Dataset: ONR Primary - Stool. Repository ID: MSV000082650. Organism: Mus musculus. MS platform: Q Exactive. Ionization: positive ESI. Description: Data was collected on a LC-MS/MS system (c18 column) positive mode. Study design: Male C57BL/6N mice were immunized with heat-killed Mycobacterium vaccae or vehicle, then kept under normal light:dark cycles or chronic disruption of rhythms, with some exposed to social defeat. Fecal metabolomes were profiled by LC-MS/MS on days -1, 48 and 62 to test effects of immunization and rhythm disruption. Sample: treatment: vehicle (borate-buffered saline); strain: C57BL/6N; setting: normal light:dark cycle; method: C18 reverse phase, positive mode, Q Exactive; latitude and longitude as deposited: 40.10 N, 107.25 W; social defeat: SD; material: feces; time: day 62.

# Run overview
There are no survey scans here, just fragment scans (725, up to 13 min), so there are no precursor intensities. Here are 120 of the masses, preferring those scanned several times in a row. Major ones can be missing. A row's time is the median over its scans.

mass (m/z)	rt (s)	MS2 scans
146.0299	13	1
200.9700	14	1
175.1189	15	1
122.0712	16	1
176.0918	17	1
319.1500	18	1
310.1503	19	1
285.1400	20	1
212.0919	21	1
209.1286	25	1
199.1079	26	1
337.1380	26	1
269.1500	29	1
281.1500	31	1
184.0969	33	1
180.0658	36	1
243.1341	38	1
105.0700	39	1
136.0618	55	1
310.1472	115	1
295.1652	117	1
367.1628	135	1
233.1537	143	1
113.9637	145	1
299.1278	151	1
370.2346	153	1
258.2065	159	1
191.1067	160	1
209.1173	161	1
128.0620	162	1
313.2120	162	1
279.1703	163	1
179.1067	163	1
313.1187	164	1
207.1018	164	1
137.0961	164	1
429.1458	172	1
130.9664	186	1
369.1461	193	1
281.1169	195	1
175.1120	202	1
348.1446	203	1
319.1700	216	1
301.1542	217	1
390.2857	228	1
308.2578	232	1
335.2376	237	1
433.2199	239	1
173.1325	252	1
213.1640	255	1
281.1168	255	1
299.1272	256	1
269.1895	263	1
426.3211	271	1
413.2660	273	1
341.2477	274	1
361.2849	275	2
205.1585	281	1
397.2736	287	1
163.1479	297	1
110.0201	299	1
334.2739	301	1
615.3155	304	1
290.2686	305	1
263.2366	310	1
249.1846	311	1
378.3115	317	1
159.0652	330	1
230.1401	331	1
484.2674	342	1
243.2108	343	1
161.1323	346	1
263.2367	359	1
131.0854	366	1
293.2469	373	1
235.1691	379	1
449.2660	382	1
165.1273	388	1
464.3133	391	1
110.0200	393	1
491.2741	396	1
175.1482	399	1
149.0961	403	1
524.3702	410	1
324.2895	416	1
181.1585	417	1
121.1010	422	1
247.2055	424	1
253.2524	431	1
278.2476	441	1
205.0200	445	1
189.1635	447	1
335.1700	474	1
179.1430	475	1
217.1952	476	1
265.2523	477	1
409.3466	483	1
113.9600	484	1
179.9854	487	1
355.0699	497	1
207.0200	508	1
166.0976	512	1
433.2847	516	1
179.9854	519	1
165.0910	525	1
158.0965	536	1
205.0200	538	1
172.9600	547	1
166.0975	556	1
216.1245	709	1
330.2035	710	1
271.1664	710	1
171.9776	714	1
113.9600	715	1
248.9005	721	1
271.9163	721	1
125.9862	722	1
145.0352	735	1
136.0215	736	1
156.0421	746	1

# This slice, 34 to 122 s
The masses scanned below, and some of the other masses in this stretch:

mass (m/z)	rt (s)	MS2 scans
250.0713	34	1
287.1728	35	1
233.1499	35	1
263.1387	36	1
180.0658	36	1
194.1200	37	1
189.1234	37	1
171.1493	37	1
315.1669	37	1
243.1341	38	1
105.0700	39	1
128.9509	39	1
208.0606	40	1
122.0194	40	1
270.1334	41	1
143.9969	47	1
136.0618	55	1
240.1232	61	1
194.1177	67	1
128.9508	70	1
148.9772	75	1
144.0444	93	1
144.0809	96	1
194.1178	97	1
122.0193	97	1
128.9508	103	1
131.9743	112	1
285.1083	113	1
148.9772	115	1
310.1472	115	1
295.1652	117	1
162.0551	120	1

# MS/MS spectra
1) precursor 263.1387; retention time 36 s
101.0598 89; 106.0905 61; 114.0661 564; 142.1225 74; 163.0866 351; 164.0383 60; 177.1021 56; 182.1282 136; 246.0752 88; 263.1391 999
Best ion formula, uncertain: C14H19N2O3+. Another ion of the same compound would help confirm this.

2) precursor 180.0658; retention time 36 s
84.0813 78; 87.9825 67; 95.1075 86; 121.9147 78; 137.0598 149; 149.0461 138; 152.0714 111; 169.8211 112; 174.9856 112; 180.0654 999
Ion formula C9H10NO3+; adduct and structure open. A better scan would help confirm this.

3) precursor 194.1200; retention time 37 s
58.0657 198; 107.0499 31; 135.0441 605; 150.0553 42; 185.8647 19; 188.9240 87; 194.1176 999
Likely formula C11H15NO2 ([M+H]+, ion C11H16NO2+). Confidence 0.90.
Possible structures for C11H15NO2 [M+H]+ (probability): Butyl 4-aminobenzoate, CCCCOC(=O)c1ccc(N)cc1: 30%; pentyl pyridine-4-carboxylate, CCCCCOC(=O)c1ccncc1: 7%; something else: 63%
Annotated peaks: 194.1176: C11H16NO2+ precursor; 150.0553: C8H8NO2+ loss of C3H8; 135.0441: C8H7O2+ loss of C3H9N; 107.0499: C7H7O+ loss of C4H9NO; 58.0657: C3H8N+

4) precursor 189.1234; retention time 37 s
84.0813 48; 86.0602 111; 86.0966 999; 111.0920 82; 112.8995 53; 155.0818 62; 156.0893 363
Likely formula C8H16N2O3 ([M+H]+, ion C8H17N2O3+). Confidence 0.96. Class: Carboxylic acids and derivatives.
Annotated peaks: 155.0818: C7H11N2O2+; 111.0920: C6H11N2+ loss of C2H6O3; 86.0966: C5H12N+; 86.0602: C4H8NO+; 84.0813: C5H10N+

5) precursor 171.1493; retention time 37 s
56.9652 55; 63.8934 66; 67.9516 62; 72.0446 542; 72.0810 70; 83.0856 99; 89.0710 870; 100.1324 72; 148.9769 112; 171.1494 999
Likely formula C9H18N2O ([M+H]+, ion C9H19N2O+). Confidence 0.88.
Possible structures for C9H18N2O [M+H]+ (probability): 3-Cyclohexyl-1,1-dimethylurea, CN(C)C(=O)NC1CCCCC1: 27%; something else: 73%
Annotated peaks: 171.1494: C9H19N2O+ precursor; 89.0710: C3H9N2O+ loss of C6H10; 83.0856: C6H11+ loss of C3H8N2O; 72.0810: C4H10N+ loss of C5H9NO; 72.0446: C3H6NO+ loss of C6H13N

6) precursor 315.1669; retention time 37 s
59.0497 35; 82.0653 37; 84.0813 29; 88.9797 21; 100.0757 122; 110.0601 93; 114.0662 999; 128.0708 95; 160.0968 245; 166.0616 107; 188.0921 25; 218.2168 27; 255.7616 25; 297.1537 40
Likely formula C13H22N4O5 ([M+H]+, ion C13H23N4O5+). A better scan would help confirm this. Confidence 0.77.
Annotated peaks: 166.0616: C7H8N3O2+; 160.0968: C7H14NO3+; 128.0708: C6H10NO2+; 114.0662: C4H8N3O+; 110.0601: C6H8NO+; 100.0757: C5H10NO+

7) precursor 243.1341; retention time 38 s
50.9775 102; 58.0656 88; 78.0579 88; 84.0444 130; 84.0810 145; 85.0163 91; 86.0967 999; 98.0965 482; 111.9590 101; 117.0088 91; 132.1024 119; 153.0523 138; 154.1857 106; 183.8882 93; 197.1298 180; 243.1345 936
Best ion formula, uncertain: C11H19N2O4+. Confidence 0.74. Class: Carboxylic acids and derivatives.
Possible structures for C11H18N2O4 [M+H]+ (probability): Pyroglutamylleucine, CC(C)CC(NC(=O)C1CCC(=O)N1)C(=O)O: 7%; CC1OC(=O)C(C(C)C)N(C)C(=O)CNC1=O (in silico): 5%; something else: 88%
Annotated peaks: 243.1345: C11H19N2O4+ precursor; 132.1024: C6H14NO2+; 98.0965: C6H12N+; 86.0967: C5H12N+; 84.0810: C5H10N+; 84.0444: C4H6NO+; 58.0656: C3H8N+

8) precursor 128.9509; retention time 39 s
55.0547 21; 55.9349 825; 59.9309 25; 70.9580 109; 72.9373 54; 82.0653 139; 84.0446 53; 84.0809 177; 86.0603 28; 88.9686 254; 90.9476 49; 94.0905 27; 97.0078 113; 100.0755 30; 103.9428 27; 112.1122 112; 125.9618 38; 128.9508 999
Likely inorganic or metal-containing ion. Confidence 0.80.

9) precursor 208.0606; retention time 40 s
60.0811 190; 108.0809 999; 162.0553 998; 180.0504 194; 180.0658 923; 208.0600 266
Best ion formula, uncertain: C10H10NO4+. Confidence 0.88.
Possible structures for C10H9NO4 [M+H]+ (probability): 2-(4-methoxy-1,3-benzoxazol-2-yl)acetic acid, COc1cccc2oc(CC(=O)O)nc12: 12%; 4-hydroxy-1-methyl-2-oxo-3H-indole-6-carboxylic acid, CN1C(=O)Cc2c(O)cc(C(=O)O)cc21: 7%; 2-methyl-3-oxo-4H-1,4-benzoxazine-2-carboxylic acid, CC1(C(=O)O)Oc2ccccc2NC1=O: 4%; something else: 77%
Annotated peaks: 208.0600: C10H10NO4+ precursor; 180.0658: C9H10NO3+ loss of CO; 162.0553: C9H8NO2+ loss of CH2O2; 108.0809: C7H10N+ loss of C3O4

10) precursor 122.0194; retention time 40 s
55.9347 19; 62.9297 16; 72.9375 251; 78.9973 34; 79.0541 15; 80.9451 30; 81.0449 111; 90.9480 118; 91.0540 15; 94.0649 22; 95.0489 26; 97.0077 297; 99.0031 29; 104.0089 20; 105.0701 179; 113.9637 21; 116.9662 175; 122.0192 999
No annotation.

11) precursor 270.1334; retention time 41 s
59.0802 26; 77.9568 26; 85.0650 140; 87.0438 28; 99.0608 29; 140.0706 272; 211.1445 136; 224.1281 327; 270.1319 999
Mass differences fit CH2O2 to 224.1281. Tentative formulas, best first: C13H20NO5+, score 0.88. The first would be C13H19NO5 as [M+H]+. Under C13H20NO5+: fragment formulas: 224.1281 C12H18NO3+, 140.0706 C7H10NO2+, 87.0438 C4H7O2+, 85.0650 C5H9O+.

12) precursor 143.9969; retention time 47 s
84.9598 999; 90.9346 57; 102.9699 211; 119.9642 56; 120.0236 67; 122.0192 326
Likely inorganic or metal-containing ion. A better scan would help confirm this. Confidence 0.78.

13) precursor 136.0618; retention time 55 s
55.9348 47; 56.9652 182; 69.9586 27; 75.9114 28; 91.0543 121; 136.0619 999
Best ion formula, uncertain: C5H6N5+.

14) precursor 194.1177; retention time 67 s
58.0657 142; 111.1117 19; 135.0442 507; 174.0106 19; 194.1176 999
Likely formula C11H15NO2 ([M+H]+, ion C11H16NO2+). Confidence 0.90.
Possible structures for C11H15NO2 [M+H]+ (probability): 1,3-Benzodioxolylbutanamine, CCC(N)Cc1ccc2c(c1)OCO2: 24%; 3-[[ethyl(methyl)amino]methyl]benzoic acid, CCN(C)Cc1cccc(C(=O)O)c1: 5%; CNC(C)Cc1cccc(C(=O)O)c1 (in silico): 3%; something else: 68%
Annotated peaks: 194.1176: C11H16NO2+ precursor; 135.0442: C8H7O2+ loss of C3H9N; 58.0657: C3H8N+

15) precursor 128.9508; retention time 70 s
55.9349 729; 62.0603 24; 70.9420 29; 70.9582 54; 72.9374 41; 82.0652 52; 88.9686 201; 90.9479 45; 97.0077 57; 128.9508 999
Likely inorganic or metal-containing ion. Confidence 0.80.

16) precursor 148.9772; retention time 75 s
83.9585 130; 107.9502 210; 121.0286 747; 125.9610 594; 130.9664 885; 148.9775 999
Likely inorganic or metal-containing ion. Confidence 0.65.

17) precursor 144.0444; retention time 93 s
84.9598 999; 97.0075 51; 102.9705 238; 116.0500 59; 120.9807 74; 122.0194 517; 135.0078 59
Best ion formula, uncertain: C9H6NO+. A better scan would help confirm this. Some main peaks are unassigned, so the spectrum may be mixed.

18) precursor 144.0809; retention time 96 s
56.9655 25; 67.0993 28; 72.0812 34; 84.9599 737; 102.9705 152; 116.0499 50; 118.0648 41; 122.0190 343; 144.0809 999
Best ion formula, uncertain: C10H10N+. Some main peaks are unassigned, so the spectrum may be mixed.

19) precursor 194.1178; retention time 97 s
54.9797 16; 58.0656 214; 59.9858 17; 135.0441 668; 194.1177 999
Likely formula C11H15NO2 ([M+H]+, ion C11H16NO2+). Confidence 0.90.
Possible structures for C11H15NO2 [M+H]+ (probability): 1,3-Benzodioxolylbutanamine, CCC(N)Cc1ccc2c(c1)OCO2: 23%; 3-[[ethyl(methyl)amino]methyl]benzoic acid, CCN(C)Cc1cccc(C(=O)O)c1: 5%; something else: 72%
Annotated peaks: 194.1177: C11H16NO2+ precursor; 135.0441: C8H7O2+ loss of C3H9N; 58.0656: C3H8N+

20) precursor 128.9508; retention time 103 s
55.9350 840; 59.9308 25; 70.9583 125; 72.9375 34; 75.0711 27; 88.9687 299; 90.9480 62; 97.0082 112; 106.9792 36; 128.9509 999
Likely inorganic or metal-containing ion. Confidence 0.80.

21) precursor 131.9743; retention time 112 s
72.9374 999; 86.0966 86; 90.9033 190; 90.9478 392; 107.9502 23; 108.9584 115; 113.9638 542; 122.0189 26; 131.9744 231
Likely inorganic or metal-containing ion. Confidence 0.80.

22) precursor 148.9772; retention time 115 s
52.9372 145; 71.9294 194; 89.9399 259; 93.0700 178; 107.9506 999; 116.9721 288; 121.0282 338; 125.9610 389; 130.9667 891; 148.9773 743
Likely inorganic or metal-containing ion. Confidence 0.80.

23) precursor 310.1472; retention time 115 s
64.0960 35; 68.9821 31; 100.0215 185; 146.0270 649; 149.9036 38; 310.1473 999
Best ion formula, uncertain: C16H24NO3S+. Confidence 0.75.
Annotated peaks: 310.1473: C16H24NO3S+ precursor; 146.0270: C5H8NO2S+; 100.0215: C4H6NS+

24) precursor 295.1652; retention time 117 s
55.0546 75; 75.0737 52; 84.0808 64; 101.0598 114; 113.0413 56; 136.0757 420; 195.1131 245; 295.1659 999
Likely formula C15H22N2O4 ([M+H]+, ion C15H23N2O4+). Confidence 0.95.
Possible structures for C15H22N2O4 [M+H]+ (probability): H-Tyr-Ile-OH, CCC(C)C(NC(=O)C(N)Cc1ccc(O)cc1)C(=O)O: 15%; H-Tyr-Leu-OH, CC(C)CC(NC(=O)C(N)Cc1ccc(O)cc1)C(=O)O: 9%; something else: 76%
Annotated peaks: 295.1659: C15H23N2O4+ precursor; 195.1131: C10H15N2O2+; 136.0757: C8H10NO+; 101.0598: C5H9O2+; 84.0808: C5H10N+; 55.0546: C4H7+

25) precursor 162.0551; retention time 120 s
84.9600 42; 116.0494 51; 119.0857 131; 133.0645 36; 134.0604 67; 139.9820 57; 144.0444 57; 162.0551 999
Likely formula C9H7NO2 ([M+H]+, ion C9H8NO2+).

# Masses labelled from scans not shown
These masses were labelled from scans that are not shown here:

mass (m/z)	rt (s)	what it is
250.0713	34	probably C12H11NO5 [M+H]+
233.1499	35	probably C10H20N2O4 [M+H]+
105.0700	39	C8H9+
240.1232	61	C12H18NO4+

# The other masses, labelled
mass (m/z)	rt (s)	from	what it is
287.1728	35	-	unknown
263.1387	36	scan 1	tentatively C14H19N2O3+
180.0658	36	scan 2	probably C9H10NO3+
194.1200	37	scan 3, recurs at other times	probably C11H15NO2 [M+H]+ (perhaps background, or a peak's tail)
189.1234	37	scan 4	probably C8H16N2O3 [M+H]+
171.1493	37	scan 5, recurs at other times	probably C9H18N2O [M+H]+ (perhaps background, or a peak's tail)
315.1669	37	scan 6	probably C13H22N4O5 [M+H]+
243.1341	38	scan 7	tentatively C11H19N2O4+
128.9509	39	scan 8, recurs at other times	probably an inorganic or metal-containing ion (perhaps background, or a peak's tail)
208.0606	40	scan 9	tentatively C10H10NO4+
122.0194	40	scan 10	unknown
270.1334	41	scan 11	unknown
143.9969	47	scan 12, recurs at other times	probably an inorganic or metal-containing ion (perhaps background, or a peak's tail)
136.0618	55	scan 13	tentatively C5H6N5+
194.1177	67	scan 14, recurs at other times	probably C11H15NO2 [M+H]+ (perhaps background, or a peak's tail)
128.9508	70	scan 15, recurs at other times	probably an inorganic or metal-containing ion (perhaps background, or a peak's tail)
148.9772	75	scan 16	probably an inorganic or metal-containing ion
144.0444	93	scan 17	tentatively C9H6NO+ (the spectrum may be mixed)
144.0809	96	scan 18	tentatively C10H10N+ (the spectrum may be mixed)
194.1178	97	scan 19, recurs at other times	probably C11H15NO2 [M+H]+ (perhaps background, or a peak's tail)
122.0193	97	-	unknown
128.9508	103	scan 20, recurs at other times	probably an inorganic or metal-containing ion (perhaps background, or a peak's tail)
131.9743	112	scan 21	probably an inorganic or metal-containing ion
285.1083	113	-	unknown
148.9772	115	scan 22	probably an inorganic or metal-containing ion
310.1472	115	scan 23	tentatively C16H24NO3S+
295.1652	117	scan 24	probably C15H22N2O4 [M+H]+
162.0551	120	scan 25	probably C9H7NO2 [M+H]+